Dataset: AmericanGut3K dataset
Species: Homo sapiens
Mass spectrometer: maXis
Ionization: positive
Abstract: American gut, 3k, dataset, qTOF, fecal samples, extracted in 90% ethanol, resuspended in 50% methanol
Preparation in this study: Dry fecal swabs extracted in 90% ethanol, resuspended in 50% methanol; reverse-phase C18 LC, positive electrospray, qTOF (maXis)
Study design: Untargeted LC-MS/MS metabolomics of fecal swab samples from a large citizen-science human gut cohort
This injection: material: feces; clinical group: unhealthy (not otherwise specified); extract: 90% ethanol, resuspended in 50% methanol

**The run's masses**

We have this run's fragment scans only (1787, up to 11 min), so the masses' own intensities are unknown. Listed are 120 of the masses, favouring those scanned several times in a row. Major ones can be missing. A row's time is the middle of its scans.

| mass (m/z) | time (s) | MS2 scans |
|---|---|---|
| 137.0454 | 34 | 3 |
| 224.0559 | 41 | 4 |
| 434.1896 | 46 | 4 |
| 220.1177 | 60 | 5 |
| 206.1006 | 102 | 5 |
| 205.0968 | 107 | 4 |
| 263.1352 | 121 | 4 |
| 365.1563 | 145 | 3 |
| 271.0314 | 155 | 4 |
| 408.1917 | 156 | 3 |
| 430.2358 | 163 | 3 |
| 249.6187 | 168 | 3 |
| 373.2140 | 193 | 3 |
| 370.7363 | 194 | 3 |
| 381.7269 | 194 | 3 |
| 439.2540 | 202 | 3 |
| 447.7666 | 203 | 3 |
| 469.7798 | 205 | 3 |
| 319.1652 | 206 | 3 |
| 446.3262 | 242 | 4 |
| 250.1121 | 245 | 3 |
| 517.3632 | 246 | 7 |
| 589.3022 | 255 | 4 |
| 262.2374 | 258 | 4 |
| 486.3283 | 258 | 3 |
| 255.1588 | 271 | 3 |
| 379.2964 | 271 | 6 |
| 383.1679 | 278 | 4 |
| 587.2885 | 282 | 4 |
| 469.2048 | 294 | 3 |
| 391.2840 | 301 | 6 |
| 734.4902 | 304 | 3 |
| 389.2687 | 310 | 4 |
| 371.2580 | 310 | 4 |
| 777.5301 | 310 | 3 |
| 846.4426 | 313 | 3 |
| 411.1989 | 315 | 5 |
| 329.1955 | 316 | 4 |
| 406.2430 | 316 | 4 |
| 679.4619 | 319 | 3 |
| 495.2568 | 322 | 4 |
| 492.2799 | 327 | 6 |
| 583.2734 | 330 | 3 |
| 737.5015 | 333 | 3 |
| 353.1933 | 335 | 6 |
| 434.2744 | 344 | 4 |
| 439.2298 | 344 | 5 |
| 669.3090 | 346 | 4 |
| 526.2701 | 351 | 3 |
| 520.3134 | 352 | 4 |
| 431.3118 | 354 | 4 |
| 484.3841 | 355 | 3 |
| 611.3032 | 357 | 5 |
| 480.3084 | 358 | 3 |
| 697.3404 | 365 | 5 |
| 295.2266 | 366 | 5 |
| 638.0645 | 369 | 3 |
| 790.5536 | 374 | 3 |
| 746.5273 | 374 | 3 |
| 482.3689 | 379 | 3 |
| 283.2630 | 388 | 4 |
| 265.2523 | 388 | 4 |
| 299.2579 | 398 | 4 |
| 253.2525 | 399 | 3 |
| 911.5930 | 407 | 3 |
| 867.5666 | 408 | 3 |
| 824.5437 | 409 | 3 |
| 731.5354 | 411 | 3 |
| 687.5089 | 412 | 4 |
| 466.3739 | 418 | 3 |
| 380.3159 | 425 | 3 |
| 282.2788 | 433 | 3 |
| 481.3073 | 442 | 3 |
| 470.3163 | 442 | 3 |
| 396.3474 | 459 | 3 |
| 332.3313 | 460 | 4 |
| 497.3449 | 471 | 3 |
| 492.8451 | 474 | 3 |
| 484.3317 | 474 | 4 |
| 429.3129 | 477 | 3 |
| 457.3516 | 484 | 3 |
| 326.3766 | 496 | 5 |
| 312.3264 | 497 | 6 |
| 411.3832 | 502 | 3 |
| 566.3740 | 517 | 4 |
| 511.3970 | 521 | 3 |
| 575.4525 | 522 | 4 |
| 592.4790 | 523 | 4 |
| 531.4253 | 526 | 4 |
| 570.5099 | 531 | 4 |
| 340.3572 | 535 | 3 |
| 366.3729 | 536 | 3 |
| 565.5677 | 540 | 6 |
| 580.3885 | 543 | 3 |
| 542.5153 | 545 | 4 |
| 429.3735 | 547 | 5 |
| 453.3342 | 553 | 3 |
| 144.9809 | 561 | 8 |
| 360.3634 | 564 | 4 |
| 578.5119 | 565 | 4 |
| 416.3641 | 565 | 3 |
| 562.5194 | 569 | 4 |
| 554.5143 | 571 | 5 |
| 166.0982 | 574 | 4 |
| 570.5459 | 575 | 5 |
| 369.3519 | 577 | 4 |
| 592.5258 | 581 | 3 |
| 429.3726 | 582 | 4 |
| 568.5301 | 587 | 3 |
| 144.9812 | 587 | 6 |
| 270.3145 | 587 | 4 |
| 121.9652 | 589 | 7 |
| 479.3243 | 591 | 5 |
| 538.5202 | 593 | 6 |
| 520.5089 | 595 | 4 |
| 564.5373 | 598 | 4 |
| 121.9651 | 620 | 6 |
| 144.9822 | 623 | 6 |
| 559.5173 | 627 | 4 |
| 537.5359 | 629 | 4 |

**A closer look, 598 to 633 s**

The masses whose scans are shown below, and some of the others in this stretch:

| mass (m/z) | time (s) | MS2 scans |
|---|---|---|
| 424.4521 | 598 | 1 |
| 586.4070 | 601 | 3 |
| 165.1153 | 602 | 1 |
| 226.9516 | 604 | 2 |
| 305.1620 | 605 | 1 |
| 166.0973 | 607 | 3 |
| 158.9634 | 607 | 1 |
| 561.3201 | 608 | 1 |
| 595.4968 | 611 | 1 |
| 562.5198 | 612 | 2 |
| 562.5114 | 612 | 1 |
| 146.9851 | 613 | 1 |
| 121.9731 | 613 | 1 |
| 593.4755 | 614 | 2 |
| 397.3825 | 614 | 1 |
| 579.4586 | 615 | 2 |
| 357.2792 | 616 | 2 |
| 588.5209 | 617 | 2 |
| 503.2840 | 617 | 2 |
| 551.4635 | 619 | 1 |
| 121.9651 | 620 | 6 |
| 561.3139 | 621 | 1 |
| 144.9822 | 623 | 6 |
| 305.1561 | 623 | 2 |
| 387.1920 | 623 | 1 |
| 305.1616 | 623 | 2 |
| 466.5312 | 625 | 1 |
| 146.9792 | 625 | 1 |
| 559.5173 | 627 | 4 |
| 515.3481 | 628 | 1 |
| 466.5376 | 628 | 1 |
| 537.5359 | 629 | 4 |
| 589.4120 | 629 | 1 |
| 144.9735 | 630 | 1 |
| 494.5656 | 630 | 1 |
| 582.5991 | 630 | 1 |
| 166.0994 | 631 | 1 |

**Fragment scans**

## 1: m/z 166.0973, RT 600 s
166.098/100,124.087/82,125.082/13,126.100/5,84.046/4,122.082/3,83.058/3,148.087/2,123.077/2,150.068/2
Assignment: C8H12N3O+; most likely C8H11N3O as [M+H]+. No structure assigned. This scan alone may not settle the call. Confidence 0.84.
Candidates for C8H11N3O [M+H]+, with the chance of each: 0.08 N-(2,5-dimethylpyrimidin-4-yl)acetamide, CC(=O)Nc1nc(C)ncc1C (in silico) | 0.04 CC(=O)Nc1cnc(C)nc1C (in silico) | 0.03 CC(=O)Nc1nc(C)cnc1C (in silico) | 0.85 something else

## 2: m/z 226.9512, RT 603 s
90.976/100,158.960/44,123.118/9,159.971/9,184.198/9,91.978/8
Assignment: Reads as salt cluster ion. Confidence 0.97.

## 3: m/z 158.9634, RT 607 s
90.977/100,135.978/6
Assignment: Reads as salt cluster ion. Confidence 0.80.

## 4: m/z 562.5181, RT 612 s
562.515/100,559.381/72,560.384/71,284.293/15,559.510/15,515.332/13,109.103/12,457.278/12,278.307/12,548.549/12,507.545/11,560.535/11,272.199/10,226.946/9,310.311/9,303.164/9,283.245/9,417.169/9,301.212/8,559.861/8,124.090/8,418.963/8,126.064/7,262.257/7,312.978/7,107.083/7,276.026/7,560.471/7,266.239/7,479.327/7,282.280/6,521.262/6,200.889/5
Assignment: Composition C36H68NO3+; not identified further. This scan alone may not settle the call.

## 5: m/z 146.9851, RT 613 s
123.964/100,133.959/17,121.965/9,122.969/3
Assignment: Reads as inorganic or metal-containing ion. Confidence 0.80.

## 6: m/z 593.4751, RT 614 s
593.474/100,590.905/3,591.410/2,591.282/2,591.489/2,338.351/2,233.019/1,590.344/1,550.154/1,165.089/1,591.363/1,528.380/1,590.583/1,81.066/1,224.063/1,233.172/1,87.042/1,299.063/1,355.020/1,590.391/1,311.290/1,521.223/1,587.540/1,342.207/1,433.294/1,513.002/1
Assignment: Ion formula probably C36H65O6+. This scan alone may not settle the call.

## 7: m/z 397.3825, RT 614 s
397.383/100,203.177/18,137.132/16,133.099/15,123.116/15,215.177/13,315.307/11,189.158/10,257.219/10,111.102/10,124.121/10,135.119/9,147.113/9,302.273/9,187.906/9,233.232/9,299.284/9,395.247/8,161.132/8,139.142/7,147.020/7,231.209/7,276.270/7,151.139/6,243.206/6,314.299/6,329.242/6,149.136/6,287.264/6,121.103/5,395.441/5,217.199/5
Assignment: Ion formula probably C29H49+.

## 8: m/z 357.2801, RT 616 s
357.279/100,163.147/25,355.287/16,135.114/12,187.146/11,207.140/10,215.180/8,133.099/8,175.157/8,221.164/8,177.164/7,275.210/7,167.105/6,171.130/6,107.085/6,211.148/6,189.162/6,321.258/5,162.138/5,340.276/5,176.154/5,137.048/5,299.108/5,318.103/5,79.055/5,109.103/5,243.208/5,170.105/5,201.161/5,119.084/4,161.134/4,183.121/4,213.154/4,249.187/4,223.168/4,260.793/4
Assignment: Composition C24H37O2+; not identified further. This scan alone may not settle the call.

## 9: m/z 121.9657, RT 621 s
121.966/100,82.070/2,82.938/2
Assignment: Reads as inorganic or metal-containing ion. This scan alone may not settle the call. Confidence 0.74.

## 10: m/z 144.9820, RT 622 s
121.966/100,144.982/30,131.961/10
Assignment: Reads as inorganic or metal-containing ion. Confidence 0.80.

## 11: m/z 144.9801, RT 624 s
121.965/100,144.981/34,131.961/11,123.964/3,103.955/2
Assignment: Reads as inorganic or metal-containing ion. Confidence 0.65.

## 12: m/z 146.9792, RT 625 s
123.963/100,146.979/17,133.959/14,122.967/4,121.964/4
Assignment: Reads as inorganic or metal-containing ion. Confidence 0.80.

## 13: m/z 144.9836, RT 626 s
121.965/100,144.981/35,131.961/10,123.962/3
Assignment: Ion formula probably C5H2N2NaS+. This scan alone may not settle the call. Much of the strong signal is not assigned to this ion.

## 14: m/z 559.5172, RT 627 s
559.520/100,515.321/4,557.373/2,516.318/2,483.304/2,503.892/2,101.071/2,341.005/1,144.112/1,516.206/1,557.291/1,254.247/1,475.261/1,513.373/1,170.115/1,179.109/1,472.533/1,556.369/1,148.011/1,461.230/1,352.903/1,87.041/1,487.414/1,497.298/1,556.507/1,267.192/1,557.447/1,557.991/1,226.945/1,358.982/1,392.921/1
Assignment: Small ions: 144.112 C6H14N3O+, 101.071 C4H9N2O+.

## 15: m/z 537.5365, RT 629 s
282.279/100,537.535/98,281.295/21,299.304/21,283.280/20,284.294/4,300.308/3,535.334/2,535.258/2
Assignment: Tentatively N-[2-(hexadecanoylamino)ethyl]hexadecanamide, CCCCCCCCCCCCCCCC(=O)NCCNC(=O)CCCCCCCCCCCCCCC or a related isomer (C34H68N2O2, [M+H]+). Confidence 0.67. Class: Fatty Acyls.

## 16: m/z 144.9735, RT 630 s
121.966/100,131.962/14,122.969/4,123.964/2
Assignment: Reads as inorganic or metal-containing ion. Confidence 0.80.

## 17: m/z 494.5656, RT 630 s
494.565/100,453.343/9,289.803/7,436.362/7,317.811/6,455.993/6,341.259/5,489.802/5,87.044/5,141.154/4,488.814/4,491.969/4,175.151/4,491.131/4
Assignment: Ion formula probably C34H72N+. This scan alone may not settle the call.

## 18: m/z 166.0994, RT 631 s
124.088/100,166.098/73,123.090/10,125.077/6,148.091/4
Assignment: C8H12N3O+; most likely C8H11N3O as [M+H]+. No structure assigned.

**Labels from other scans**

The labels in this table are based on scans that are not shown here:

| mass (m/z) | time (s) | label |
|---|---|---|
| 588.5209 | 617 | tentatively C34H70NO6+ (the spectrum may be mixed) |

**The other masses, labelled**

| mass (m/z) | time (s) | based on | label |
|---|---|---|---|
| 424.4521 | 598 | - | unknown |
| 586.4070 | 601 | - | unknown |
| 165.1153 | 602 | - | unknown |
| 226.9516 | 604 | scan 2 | probably a salt cluster ion |
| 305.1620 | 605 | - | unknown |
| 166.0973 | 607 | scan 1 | probably C8H11N3O [M+H]+ |
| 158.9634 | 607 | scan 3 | probably a salt cluster ion |
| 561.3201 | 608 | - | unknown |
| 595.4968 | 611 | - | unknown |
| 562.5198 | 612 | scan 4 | probably C36H68NO3+ |
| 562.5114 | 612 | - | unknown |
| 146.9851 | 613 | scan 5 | probably an inorganic or metal-containing ion |
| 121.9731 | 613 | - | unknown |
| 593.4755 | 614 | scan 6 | tentatively C36H65O6+ |
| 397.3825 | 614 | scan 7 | tentatively C29H49+ |
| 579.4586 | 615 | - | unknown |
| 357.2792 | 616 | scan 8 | probably C24H37O2+ |
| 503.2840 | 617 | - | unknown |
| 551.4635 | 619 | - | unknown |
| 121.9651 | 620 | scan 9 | probably an inorganic or metal-containing ion |
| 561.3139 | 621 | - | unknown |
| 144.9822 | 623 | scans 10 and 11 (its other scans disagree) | probably an inorganic or metal-containing ion |
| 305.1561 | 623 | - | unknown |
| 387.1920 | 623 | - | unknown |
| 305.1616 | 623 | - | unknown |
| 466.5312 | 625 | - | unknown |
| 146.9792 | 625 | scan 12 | probably an inorganic or metal-containing ion |
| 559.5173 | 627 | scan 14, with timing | probably [M+Na]+ of the molecule that gives 537.5359 (tentatively N-[2-(hexadecanoylamino)ethyl]hexadecanamide or an isomer), usually a lab contaminant |
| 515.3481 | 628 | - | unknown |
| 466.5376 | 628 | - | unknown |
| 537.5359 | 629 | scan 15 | tentatively N-[2-(hexadecanoylamino)ethyl]hexadecanamide or an isomer, C34H68N2O2 [M+H]+, usually a lab contaminant |
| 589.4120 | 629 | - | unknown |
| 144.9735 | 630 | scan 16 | probably an inorganic or metal-containing ion |
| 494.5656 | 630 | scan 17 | tentatively C34H72N+ |
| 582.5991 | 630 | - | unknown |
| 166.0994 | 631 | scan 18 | probably C8H11N3O [M+H]+ |

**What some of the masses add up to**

- At 629 s, 2 masses probably come from one molecule, tentatively N-[2-(hexadecanoylamino)ethyl]hexadecanamide or an isomer (C34H68N2O2), usually a lab contaminant: 537.5359 [M+H]+ and 559.5173 [M+Na]+.